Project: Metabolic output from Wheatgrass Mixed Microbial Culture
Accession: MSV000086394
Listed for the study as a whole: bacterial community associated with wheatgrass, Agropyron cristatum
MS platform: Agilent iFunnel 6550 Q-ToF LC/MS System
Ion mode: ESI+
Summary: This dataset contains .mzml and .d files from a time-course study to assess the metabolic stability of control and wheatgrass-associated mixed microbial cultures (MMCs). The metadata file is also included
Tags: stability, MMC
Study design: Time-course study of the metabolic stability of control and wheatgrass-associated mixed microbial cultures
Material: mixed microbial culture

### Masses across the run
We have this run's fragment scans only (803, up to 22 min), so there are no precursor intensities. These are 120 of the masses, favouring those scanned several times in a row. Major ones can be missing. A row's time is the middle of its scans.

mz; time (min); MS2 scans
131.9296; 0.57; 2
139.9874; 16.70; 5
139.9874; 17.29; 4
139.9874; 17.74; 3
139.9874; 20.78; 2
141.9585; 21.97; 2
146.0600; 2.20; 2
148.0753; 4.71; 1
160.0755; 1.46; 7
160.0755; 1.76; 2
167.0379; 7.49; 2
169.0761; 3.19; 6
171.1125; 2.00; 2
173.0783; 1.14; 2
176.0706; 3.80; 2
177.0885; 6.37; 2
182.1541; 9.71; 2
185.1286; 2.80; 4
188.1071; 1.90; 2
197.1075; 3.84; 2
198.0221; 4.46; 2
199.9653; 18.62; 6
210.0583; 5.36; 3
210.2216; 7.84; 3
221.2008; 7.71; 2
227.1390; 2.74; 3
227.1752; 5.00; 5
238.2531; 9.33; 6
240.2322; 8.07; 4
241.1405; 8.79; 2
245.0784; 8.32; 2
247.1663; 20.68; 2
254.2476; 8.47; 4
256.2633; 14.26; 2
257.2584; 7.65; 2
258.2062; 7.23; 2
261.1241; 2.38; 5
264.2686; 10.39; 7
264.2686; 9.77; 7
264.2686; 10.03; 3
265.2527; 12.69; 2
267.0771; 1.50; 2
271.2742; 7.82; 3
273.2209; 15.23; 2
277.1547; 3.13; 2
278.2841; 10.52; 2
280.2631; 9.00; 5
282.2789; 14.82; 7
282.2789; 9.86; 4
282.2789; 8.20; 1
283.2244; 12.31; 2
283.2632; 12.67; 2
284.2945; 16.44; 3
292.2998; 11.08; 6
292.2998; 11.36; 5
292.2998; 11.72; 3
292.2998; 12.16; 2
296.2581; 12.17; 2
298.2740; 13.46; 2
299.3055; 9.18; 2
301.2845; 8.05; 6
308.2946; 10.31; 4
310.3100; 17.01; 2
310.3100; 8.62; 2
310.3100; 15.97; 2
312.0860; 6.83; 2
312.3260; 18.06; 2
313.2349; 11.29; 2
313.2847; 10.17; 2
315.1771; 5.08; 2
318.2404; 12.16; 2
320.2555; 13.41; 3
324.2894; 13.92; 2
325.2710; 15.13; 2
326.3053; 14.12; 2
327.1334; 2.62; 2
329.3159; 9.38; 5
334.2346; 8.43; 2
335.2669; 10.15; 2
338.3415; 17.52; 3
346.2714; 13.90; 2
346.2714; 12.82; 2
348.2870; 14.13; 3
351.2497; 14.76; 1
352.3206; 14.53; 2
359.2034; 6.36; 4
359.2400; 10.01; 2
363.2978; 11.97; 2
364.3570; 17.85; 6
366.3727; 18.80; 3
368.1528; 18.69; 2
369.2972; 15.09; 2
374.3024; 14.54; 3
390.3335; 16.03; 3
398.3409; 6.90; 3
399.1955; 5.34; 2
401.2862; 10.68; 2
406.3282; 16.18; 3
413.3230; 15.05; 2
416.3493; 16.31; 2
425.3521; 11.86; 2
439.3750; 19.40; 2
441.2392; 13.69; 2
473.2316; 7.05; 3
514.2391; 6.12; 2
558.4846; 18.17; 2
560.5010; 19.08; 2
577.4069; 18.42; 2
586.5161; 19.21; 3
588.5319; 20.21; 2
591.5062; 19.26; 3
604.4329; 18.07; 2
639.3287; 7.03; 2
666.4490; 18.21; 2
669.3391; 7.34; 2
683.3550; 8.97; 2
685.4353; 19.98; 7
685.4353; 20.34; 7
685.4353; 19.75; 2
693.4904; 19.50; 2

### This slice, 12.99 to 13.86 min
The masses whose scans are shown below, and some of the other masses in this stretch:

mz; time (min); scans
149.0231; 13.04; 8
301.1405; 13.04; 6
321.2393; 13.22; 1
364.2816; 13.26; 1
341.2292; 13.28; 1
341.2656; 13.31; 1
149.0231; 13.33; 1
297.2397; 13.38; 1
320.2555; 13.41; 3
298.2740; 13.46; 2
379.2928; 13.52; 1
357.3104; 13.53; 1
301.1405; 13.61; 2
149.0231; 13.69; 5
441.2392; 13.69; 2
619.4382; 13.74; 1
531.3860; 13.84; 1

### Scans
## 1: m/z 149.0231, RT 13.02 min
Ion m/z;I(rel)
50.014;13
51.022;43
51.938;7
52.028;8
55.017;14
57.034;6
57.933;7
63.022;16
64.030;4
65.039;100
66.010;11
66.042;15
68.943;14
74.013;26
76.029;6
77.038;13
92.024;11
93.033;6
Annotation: The ion is C8H5O3+. (p = 1.00).
Peaks: 50.014: C4H2+•; 51.022: C4H3+ (C4H2O3 lost); 63.022: C5H3+ (C3H2O3 lost); 65.039: C5H5+ (C3O3 lost); 66.010: C4H2O+•; 77.038: C6H5+ (C2O3 lost); 93.033: C6H5O+ (C2O2 lost)

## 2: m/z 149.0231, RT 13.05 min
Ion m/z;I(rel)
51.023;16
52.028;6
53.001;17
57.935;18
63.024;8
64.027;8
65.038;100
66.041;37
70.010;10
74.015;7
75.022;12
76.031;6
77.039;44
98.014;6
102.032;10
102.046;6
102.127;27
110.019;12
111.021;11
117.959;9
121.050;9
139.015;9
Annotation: The ion is C8H5O3+. (p = 0.94).
Peaks: 51.023: C4H3+ (C4H2O3 lost); 65.038: C5H5+ (C3O3 lost); 77.039: C6H5+ (C2O3 lost)

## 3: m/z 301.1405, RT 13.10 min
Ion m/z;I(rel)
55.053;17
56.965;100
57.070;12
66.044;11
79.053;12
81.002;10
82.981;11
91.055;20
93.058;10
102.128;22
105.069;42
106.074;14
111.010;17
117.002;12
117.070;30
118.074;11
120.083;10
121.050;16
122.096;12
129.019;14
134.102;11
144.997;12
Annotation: Ion formula probably C16H22NaO4+. Some main peaks are unassigned, so the spectrum may be mixed.

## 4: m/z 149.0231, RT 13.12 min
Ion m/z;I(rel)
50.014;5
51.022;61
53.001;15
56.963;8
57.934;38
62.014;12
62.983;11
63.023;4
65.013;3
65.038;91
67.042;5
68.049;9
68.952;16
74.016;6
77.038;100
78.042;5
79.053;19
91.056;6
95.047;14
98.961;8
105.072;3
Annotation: The ion is C8H5O3+. A better scan would help confirm this. (p = 0.98).
Peaks: 51.022: C4H3+ (C4H2O3 lost); 53.001: C3HO+ (C5H4O2 lost); 63.023: C5H3+ (C3H2O3 lost); 65.038: C5H5+ (C3O3 lost); 77.038: C6H5+ (C2O3 lost)

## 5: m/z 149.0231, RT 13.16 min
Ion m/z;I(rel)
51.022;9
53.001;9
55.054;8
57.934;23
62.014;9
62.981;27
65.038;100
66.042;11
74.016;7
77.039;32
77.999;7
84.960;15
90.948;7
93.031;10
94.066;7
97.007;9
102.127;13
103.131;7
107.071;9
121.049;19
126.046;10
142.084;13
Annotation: The ion is C8H5O3+. (p = 0.99).
Peaks: 51.022: C4H3+ (C4H2O3 lost); 65.038: C5H5+ (C3O3 lost); 77.039: C6H5+ (C2O3 lost)

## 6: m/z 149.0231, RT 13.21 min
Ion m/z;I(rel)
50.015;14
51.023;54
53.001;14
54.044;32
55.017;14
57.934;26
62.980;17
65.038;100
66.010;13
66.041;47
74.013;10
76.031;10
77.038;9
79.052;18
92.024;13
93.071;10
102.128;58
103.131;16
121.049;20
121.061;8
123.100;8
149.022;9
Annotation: The ion is C8H5O3+. Some main peaks are unassigned, so the spectrum may be mixed.

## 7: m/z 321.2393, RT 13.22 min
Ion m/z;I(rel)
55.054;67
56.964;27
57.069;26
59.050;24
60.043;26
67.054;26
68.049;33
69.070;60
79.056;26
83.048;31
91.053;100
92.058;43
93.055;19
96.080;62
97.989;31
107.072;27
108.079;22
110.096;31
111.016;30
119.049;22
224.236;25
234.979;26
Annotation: By mass alone: 110.096 C7H12N+, 96.080 C6H10N+, 91.053 C7H7+, 69.070 C5H9+, 68.049 C4H6N+, 67.054 C5H7+, 55.054 C4H7+.

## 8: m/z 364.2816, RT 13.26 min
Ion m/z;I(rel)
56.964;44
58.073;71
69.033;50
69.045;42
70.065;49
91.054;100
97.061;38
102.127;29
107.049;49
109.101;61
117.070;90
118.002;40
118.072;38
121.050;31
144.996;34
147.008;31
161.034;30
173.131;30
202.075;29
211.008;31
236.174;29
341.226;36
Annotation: By mass alone: 117.070 C9H9+, 109.101 C8H13+, 91.054 C7H7+, 70.065 C4H8N+, 69.045 C3H5N2+.

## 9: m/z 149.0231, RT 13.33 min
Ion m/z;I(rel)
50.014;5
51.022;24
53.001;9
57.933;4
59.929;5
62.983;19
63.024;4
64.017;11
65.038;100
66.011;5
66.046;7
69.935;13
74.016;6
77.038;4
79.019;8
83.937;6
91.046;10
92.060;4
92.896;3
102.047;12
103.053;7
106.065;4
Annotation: The ion is C8H5O3+. (p = 0.91).
Peaks: 65.038: C5H5+ (C3O3 lost); 77.038: C6H5+ (C2O3 lost)

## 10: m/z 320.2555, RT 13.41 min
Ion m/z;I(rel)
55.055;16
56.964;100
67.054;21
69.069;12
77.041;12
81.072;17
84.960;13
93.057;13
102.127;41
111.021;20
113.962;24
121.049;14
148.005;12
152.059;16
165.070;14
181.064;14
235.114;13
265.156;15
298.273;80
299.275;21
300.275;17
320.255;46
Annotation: The ion is C18H35NNaO2+. This ion alone may not settle the call. Some main peaks are unassigned, so the spectrum may be mixed.

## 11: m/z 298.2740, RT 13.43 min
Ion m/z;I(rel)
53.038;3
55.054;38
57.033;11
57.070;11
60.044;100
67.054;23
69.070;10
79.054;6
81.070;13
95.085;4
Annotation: The ion is C18H36NO2+. (p = 1.00).
Peaks: 55.054: C4H7+; 57.033: C3H5O+; 57.070: C4H9+; 60.044: C2H6NO+; 67.054: C5H7+; 69.070: C5H9+; 79.054: C6H7+; 81.070: C6H9+; 95.085: C7H11+

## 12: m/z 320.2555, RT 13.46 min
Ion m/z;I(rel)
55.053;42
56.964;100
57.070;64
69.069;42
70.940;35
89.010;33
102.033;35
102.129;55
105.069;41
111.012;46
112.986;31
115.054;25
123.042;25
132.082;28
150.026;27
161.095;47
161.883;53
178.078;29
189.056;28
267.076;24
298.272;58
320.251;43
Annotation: The ion is C18H35NNaO2+. This ion alone may not settle the call. Some main peaks are unassigned, so the spectrum may be mixed.

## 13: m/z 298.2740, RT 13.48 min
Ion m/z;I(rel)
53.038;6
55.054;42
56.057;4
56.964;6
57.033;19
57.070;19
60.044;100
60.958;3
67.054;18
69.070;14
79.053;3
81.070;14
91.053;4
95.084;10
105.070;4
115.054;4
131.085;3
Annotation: Likely formula C18H35NO2 ([M+H]+, ion C18H36NO2+). (p = 0.84).
Peaks: 53.038: C4H5+; 55.054: C4H7+; 57.033: C3H5O+; 57.070: C4H9+; 60.044: C2H6NO+; 67.054: C5H7+; 69.070: C5H9+; 81.070: C6H9+; 95.084: C7H11+

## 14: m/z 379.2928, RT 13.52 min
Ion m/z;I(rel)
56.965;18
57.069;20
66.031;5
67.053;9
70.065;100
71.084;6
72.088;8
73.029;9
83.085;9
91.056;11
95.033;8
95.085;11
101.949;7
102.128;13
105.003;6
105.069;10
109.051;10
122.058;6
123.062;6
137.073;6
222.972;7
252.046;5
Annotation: Likely formula C20H40N2O3 ([M+Na]+, ion C20H40N2NaO3+). This ion alone may not settle the call. (p = 0.74).
Peaks: 57.069: C4H9+; 66.031: C2H5NNa+; 70.065: C4H8N+; 73.029: C3H5O2+; 83.085: C6H11+; 95.085: C7H11+; 102.128: C6H16N+; 122.058: C5H9NNaO+

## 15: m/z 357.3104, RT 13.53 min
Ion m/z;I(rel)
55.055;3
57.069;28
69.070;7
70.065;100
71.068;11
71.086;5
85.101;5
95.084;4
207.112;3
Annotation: Comes out with scan 14, and together they fit one molecule, C20H40N2O3, as [M+Na]+ there and [M+H]+ here. The ion is then C20H41N2O3+.
Peaks: 57.069: C4H9+; 69.070: C5H9+; 70.065: C4H8N+; 71.086: C5H11+; 85.101: C6H13+; 95.084: C7H11+

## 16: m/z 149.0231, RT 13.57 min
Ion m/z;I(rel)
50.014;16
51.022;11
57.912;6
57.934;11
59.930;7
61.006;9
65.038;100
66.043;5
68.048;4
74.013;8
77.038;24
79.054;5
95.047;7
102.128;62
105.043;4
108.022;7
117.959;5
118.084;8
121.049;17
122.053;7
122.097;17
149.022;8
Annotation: Ion formula probably C8H5O3+. (p = 0.89).
Peaks: 50.014: C4H2+•; 51.022: C4H3+ (C4H2O3 lost); 65.038: C5H5+ (C3O3 lost); 77.038: C6H5+ (C2O3 lost); 149.022: C8H5O3+ (precursor)

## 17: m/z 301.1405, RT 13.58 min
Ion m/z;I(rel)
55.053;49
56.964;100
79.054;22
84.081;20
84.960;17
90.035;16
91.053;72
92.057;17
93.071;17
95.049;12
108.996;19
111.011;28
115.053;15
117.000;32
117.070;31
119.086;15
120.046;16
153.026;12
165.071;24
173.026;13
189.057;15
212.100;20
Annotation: By mass alone: 119.086 C9H11+, 117.070 C9H9+, 95.049 C6H7O+, 84.081 C5H10N+, 79.054 C6H7+.

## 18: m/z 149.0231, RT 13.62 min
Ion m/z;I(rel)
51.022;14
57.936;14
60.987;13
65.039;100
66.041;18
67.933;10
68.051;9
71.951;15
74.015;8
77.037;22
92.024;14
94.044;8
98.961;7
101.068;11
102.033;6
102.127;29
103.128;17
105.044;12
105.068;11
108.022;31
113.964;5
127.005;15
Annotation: Ion formula probably C8H5O3+. Some main peaks are unassigned, so the spectrum may be mixed.

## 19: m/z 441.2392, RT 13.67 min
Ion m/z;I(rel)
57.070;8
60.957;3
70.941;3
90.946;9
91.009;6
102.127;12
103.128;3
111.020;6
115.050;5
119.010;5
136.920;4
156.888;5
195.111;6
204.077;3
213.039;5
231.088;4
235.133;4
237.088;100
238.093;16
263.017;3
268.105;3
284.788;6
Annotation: By mass alone: 102.127 C6H16N+, 57.070 C4H9+.

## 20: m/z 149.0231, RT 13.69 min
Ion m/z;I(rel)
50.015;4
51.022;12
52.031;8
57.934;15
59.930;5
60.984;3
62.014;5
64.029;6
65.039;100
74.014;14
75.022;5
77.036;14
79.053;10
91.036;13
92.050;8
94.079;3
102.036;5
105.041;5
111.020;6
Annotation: Ion formula probably C8H5O3+. (p = 0.89).
Peaks: 51.022: C4H3+ (C4H2O3 lost); 65.039: C5H5+ (C3O3 lost)

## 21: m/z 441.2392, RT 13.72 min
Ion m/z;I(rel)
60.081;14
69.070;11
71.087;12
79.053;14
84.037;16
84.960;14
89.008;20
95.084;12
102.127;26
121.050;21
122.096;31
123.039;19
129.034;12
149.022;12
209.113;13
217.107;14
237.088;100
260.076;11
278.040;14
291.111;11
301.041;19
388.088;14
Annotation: Ion formula probably C25H33N2O5+.

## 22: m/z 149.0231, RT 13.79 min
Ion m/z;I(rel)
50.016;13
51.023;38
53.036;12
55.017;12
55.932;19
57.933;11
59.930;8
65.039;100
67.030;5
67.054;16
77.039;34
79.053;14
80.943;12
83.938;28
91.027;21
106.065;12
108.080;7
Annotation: The ion is C8H5O3+. (p = 0.98).
Peaks: 51.023: C4H3+ (C4H2O3 lost); 65.039: C5H5+ (C3O3 lost); 77.039: C6H5+ (C2O3 lost)

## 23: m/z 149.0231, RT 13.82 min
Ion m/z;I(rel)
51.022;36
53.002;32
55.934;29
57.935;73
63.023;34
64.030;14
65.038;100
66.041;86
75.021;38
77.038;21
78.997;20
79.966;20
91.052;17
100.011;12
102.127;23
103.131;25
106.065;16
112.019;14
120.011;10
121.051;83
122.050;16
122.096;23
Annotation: Ion formula probably C8H5O3+. Some main peaks are unassigned, so the spectrum may be mixed.

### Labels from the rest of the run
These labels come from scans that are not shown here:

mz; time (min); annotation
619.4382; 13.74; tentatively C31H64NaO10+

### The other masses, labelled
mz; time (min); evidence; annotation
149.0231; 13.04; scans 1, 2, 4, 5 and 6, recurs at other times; C8H5O3+ (perhaps background, or a peak's tail)
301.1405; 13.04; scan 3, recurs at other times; tentatively C16H22NaO4+ (the spectrum may be mixed) (perhaps background, or a peak's tail)
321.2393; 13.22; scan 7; unassigned
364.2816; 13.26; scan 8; unassigned
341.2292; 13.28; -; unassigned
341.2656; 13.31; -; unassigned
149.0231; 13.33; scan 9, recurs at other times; C8H5O3+ (perhaps background, or a peak's tail)
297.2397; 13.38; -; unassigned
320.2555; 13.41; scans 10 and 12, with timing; probably [M+Na]+ of the molecule that gives 298.2740 (C18H35NO2)
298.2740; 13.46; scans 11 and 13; probably C18H35NO2 [M+H]+
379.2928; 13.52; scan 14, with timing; probably [M+Na]+ of the molecule that gives 357.3104 (C20H40N2O3)
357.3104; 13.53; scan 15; probably C20H40N2O3 [M+H]+
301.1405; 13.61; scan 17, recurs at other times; unassigned (perhaps background, or a peak's tail)
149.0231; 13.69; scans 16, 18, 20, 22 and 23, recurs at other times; tentatively C8H5O3+ (perhaps background, or a peak's tail)
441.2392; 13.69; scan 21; tentatively C25H33N2O5+
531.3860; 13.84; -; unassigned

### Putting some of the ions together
- At 13.46 min, 2 masses probably come from one molecule, C18H35NO2: 298.2740 [M+H]+ and 320.2555 [M+Na]+.
- At 13.53 min, 2 masses probably come from one molecule, C20H40N2O3: 357.3104 [M+H]+ and 379.2928 [M+Na]+.